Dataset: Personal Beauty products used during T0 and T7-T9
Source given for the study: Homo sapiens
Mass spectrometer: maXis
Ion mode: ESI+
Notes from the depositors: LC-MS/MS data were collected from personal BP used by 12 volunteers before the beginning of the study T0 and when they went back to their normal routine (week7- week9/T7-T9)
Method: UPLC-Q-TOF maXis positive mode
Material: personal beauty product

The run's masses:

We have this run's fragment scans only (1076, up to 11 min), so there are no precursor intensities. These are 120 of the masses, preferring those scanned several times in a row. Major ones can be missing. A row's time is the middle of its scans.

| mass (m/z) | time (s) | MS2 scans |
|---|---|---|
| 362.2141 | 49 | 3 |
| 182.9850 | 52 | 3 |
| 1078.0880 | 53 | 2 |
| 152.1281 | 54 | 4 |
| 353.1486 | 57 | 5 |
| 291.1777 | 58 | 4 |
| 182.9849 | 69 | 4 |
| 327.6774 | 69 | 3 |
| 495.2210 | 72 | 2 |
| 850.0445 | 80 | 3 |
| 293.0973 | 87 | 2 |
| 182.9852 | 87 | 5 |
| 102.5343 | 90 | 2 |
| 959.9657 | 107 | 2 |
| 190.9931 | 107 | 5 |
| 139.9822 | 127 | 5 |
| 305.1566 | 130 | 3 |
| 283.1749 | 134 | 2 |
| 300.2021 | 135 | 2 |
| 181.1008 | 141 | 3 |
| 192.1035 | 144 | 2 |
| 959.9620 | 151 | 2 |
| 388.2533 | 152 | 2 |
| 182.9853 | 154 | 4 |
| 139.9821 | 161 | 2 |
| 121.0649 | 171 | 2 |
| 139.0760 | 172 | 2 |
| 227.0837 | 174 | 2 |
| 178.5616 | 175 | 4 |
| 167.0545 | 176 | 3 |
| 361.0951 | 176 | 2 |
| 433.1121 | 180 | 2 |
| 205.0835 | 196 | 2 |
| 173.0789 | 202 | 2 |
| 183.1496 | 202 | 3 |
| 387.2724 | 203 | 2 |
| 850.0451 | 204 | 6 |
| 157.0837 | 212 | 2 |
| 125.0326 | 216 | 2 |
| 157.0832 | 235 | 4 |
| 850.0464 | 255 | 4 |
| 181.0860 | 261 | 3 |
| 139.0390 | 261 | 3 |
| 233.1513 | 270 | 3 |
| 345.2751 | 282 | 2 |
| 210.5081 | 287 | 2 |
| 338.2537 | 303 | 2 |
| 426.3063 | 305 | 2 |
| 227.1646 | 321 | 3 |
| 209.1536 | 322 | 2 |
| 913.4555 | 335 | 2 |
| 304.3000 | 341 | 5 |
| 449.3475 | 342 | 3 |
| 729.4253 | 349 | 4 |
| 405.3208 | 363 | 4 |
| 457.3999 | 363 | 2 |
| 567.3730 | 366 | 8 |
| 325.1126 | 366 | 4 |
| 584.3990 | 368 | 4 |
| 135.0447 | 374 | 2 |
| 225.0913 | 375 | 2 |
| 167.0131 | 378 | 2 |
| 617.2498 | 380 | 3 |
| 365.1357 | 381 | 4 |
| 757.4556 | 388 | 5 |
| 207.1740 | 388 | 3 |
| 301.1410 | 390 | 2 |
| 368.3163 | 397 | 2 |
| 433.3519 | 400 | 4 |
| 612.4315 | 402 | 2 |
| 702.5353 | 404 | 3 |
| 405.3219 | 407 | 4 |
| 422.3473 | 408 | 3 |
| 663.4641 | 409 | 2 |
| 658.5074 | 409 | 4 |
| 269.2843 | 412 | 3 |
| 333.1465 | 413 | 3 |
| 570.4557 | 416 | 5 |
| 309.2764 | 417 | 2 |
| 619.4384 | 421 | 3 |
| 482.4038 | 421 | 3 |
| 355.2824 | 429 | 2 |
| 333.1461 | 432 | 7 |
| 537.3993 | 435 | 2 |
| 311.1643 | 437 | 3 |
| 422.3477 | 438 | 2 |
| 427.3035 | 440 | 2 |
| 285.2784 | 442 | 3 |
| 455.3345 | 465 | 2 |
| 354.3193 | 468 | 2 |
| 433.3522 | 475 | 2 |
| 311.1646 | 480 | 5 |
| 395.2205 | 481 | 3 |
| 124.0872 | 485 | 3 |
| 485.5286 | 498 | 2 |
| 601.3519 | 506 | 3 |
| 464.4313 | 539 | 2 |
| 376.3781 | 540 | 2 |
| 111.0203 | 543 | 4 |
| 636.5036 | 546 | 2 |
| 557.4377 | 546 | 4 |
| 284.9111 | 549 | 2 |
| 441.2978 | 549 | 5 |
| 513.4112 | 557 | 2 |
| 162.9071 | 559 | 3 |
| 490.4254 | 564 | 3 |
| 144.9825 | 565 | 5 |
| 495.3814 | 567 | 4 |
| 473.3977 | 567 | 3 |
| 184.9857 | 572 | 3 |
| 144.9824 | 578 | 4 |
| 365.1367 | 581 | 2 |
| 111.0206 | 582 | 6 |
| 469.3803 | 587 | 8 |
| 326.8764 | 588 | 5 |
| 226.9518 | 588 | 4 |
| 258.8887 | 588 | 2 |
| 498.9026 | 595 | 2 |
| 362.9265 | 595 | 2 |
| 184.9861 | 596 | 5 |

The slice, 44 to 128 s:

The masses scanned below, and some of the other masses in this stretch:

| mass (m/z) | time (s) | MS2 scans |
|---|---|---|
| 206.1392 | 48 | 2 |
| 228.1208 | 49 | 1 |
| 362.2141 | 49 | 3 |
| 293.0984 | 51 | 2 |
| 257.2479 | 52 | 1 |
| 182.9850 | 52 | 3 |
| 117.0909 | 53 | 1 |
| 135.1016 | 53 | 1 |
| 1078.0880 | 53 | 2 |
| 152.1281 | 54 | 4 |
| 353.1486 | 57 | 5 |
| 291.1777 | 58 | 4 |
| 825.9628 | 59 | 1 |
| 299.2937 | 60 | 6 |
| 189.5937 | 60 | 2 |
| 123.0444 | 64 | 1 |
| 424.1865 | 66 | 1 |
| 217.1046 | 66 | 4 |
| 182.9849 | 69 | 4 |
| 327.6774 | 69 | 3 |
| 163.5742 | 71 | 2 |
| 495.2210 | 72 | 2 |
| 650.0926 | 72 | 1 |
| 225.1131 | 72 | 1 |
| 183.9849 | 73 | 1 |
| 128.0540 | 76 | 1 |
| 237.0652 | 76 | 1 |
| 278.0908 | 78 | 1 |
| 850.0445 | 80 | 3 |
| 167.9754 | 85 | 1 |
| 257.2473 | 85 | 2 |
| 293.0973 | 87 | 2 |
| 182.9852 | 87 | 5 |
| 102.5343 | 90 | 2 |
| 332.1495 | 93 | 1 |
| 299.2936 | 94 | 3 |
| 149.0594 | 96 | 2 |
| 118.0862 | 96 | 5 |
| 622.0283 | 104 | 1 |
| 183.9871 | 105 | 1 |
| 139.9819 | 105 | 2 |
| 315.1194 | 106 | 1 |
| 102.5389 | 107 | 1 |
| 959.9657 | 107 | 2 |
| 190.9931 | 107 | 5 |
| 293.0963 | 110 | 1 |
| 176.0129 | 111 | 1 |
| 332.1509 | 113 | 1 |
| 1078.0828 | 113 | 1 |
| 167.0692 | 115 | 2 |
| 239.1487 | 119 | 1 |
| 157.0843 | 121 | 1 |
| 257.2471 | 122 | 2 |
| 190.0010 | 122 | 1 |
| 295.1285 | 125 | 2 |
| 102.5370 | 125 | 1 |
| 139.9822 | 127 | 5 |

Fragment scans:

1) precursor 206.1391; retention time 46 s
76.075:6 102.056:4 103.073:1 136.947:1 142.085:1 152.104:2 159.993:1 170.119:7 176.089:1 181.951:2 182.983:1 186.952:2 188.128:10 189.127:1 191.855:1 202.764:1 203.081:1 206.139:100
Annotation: [M+H]+ of C9H19NO4; best candidate, uncertain: Dexpanthenol, CC(C)(CO)C(O)C(=O)NCCCO.

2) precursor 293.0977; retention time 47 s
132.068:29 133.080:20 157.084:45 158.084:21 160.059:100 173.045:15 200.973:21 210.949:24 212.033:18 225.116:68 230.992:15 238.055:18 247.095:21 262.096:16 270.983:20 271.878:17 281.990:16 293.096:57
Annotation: [M+H]+ of C10H16N2O8; best candidate, uncertain: EDTA, O=C(O)CN(CCN(CC(=O)O)CC(=O)O)CC(=O)O.

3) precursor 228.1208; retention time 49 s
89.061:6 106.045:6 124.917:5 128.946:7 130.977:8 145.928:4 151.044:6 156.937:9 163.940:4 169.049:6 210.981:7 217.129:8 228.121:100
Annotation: Appears at about the same time as scan 1, and together they fit one molecule, C9H19NO4, as [M+H]+ there and [M+Na]+ here. The ion is then C9H19NNaO4+.

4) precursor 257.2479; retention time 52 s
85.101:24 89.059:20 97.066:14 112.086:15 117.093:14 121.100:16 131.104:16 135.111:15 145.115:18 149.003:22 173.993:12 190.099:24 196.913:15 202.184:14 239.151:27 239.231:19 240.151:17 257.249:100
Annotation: Ion formula probably C16H33O2+. Much of the strong signal is not assigned to this ion.

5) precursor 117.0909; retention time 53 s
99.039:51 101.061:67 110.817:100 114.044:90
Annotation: Likely formula C6H12O2 ([M+H]+, ion C6H13O2+). Much of the strong signal is not assigned to this ion.

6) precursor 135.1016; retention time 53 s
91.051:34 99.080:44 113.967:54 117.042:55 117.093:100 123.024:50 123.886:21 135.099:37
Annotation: Likely formula C6H14O3 ([M+H]+, ion C6H15O3+).

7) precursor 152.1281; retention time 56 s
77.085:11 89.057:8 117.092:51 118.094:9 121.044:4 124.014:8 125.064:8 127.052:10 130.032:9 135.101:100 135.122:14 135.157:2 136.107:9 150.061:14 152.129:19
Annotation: Comes out with scan 6, and the two masses fit one molecule, C6H14O3, as [M+H]+ there and [M+NH4]+ here. The ion is then C6H18NO3+.
Candidates for C6H14O3 [M+NH4]+, with the chance of each:
- 2-(2-Ethoxyethoxy)ethanol, CCOCCOCCO (0.25)
- 1,1'-oxydi-2-propanol, CC(O)COCC(C)O (0.05)
- 3-(3-hydroxypropoxy)propan-1-ol, OCCCOCCCO (0.04)
- none of these (0.66)
Peak assignments:
- m/z 117.092 C6H13O2+ (loss of H2O + NH3)
- m/z 135.101 C6H15O3+ (loss of NH3)
- m/z 152.129 C6H18NO3+ (precursor)

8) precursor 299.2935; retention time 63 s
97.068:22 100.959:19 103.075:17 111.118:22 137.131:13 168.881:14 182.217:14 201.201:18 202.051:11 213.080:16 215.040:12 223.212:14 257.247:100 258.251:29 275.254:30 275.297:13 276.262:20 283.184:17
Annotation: Likely formula C19H38O2 ([M+H]+, ion C19H39O2+). Much of the strong signal is not assigned to this ion.

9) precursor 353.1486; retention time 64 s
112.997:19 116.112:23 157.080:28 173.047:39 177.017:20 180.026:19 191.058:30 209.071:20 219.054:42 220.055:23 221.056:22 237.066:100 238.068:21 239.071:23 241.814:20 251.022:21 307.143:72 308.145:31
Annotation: Ion formula probably C20H21N2O4+. A better scan would help confirm this.
Peak assignments:
- m/z 112.997 C3HN2O3+
- m/z 177.017 C9H5O4+
- m/z 209.071 C13H9N2O+
- m/z 221.056 C10H9N2O4+
- m/z 237.066 C14H9N2O2+
- m/z 307.143 C19H19N2O2+ (loss of CH2O2)

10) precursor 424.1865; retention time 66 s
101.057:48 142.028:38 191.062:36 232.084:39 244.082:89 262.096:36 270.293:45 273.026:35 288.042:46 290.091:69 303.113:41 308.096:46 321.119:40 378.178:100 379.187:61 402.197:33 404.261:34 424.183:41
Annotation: Precursor loses CH2O2 to 378.178. Formula candidates: C23H26N3O5+ 0.65. The first would be C23H25N3O5 as [M+H]+. If C23H26N3O5+: assigned ions: 378.178 C22H24N3O3+, 303.113 C19H15N2O2+, 290.091 C17H12N3O2+, 262.096 C16H12N3O+.

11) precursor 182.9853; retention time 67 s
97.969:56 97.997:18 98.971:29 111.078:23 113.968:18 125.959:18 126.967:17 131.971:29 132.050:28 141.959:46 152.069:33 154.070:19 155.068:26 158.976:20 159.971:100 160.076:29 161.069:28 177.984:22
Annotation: Likely inorganic or metal-containing ion. A better scan would help confirm this.

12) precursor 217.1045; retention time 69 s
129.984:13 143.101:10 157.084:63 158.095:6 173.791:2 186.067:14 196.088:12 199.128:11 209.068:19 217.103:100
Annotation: Ion formula probably C6H13N6O3+.

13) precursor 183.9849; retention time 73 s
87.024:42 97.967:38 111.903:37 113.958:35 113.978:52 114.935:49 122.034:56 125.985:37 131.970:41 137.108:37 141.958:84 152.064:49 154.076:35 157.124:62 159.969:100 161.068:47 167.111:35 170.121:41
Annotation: No annotation.

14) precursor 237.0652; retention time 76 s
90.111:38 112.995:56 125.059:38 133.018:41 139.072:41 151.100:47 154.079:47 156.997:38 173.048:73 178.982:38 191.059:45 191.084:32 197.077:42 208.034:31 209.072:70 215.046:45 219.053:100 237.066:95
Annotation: Precursor loses CH2O2 to 191.059, CH2O2 + H2O to 173.048. Formula candidates: C6H13N4O4S+ 0.18.

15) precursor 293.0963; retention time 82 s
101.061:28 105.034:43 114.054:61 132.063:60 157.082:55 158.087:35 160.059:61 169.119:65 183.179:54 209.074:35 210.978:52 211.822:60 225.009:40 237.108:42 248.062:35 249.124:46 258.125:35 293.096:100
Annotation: Ion formula C10H17N2O8+; adduct and structure open. A better scan would help confirm this.

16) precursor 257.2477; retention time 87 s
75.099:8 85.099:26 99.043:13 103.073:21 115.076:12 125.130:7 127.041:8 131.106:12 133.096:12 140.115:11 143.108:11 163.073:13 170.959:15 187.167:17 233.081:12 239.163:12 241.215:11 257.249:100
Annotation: Ion formula C16H33O2+; adduct and structure open. A better scan would help confirm this. Much of the strong signal is not assigned to this ion.

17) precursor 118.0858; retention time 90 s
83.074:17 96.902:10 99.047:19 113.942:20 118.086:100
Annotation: Ion formula probably C5H12NO2+. A better scan would help confirm this.

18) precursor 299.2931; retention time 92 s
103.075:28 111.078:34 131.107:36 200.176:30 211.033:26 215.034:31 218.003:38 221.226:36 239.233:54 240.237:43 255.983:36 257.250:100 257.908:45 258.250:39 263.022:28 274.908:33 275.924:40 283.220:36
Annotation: Ion formula probably C19H39O2+. A better scan would help confirm this. Much of the strong signal is not assigned to this ion.

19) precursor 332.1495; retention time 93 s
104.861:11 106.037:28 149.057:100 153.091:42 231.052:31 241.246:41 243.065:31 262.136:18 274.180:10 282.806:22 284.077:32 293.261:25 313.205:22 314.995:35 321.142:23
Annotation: Ion formula probably C18H22NO5+. Another ion of the same compound would help confirm this. Much of the strong signal is not assigned to this ion.

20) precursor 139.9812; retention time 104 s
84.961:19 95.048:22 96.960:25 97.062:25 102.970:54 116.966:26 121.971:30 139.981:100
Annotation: Likely inorganic or metal-containing ion.

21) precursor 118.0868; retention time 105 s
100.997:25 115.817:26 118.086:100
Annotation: Ion formula probably C5H12NO2+. A better scan would help confirm this.

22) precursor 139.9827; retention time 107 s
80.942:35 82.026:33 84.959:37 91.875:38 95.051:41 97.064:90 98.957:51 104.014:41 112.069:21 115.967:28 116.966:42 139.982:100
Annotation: Likely inorganic or metal-containing ion. A better scan would help confirm this.

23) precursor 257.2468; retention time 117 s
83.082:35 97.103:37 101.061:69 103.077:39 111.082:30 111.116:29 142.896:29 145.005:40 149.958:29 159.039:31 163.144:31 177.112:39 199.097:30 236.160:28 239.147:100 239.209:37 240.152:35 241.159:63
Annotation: By mass alone: 111.116 C8H15+, 101.061 C5H9O2+.

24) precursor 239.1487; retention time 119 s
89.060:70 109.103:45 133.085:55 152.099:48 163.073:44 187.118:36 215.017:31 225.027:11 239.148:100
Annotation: [M+H]+ of C10H22O6; best candidate, uncertain: pentaethylene glycol, OCCOCCOCCOCCOCCO.

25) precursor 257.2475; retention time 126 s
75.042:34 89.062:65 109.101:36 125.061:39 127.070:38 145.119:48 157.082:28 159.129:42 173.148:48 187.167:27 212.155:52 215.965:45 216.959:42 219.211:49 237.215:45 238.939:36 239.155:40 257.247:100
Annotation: Ion formula probably C16H33O2+. Much of the strong signal is not assigned to this ion.

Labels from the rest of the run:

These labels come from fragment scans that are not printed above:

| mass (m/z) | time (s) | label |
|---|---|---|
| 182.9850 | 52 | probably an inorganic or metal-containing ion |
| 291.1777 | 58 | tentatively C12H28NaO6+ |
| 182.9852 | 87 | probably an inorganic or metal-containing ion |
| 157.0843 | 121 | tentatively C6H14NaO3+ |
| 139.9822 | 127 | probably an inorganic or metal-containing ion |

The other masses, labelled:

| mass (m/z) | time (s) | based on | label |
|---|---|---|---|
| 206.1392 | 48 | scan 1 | tentatively Dexpanthenol, C9H19NO4 [M+H]+ |
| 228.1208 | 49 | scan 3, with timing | probably [M+Na]+ of the molecule that gives 206.1392 (tentatively Dexpanthenol) |
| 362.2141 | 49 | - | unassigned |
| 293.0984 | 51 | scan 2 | tentatively EDTA, C10H16N2O8 [M+H]+, usually a lab contaminant |
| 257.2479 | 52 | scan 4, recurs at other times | tentatively C16H33O2+ (the spectrum may be mixed) (perhaps background, or a peak's tail) |
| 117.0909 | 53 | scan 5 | probably C6H12O2 [M+H]+ (the spectrum may be mixed) |
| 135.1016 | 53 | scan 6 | probably C6H14O3 [M+H]+ |
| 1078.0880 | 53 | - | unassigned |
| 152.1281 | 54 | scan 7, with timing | probably [M+NH4]+ of the molecule that gives 135.1016 (C6H14O3) |
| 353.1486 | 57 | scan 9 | tentatively C20H21N2O4+ |
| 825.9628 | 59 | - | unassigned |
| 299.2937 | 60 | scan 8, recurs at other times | probably C19H38O2 [M+H]+ (the spectrum may be mixed) (perhaps background, or a peak's tail) |
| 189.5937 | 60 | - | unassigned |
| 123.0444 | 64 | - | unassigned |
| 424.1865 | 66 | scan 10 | unassigned |
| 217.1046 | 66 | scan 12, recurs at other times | tentatively C6H13N6O3+ (perhaps background, or a peak's tail) |
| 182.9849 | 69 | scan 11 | probably an inorganic or metal-containing ion |
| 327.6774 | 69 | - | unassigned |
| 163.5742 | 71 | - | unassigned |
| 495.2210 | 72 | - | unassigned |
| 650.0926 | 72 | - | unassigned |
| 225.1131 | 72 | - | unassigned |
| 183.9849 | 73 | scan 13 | unassigned |
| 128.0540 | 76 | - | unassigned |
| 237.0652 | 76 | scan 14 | unassigned |
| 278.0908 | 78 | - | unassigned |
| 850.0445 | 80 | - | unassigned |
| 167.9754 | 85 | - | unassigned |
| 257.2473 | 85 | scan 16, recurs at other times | probably C16H33O2+ (the spectrum may be mixed) (perhaps background, or a peak's tail) |
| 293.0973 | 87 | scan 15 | probably C10H17N2O8+ |
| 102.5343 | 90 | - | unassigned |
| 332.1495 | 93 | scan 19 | tentatively C18H22NO5+ (the spectrum may be mixed) |
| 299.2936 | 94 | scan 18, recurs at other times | tentatively C19H39O2+ (the spectrum may be mixed) (perhaps background, or a peak's tail) |
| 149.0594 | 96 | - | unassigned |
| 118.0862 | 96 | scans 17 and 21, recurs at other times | tentatively C5H12NO2+ (perhaps background, or a peak's tail) |
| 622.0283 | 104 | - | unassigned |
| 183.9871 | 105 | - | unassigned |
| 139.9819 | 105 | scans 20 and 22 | probably an inorganic or metal-containing ion |
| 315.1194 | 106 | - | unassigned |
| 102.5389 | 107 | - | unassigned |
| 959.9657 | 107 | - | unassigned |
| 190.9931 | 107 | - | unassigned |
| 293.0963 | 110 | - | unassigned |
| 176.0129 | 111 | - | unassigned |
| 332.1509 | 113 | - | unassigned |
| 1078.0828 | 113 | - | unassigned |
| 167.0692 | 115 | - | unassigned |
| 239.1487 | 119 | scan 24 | tentatively pentaethylene glycol, C10H22O6 [M+H]+, usually a lab contaminant |
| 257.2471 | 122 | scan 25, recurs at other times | tentatively C16H33O2+ (the spectrum may be mixed) (perhaps background, or a peak's tail) |
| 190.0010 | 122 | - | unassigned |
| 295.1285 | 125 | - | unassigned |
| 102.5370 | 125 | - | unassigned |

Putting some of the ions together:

- At 48 s, 2 masses probably come from one molecule, tentatively Dexpanthenol (C9H19NO4): 206.1392 [M+H]+ and 228.1208 [M+Na]+.
- At 53 s, 2 masses probably come from one molecule, C6H14O3: 135.1016 [M+H]+ and 152.1281 [M+NH4]+.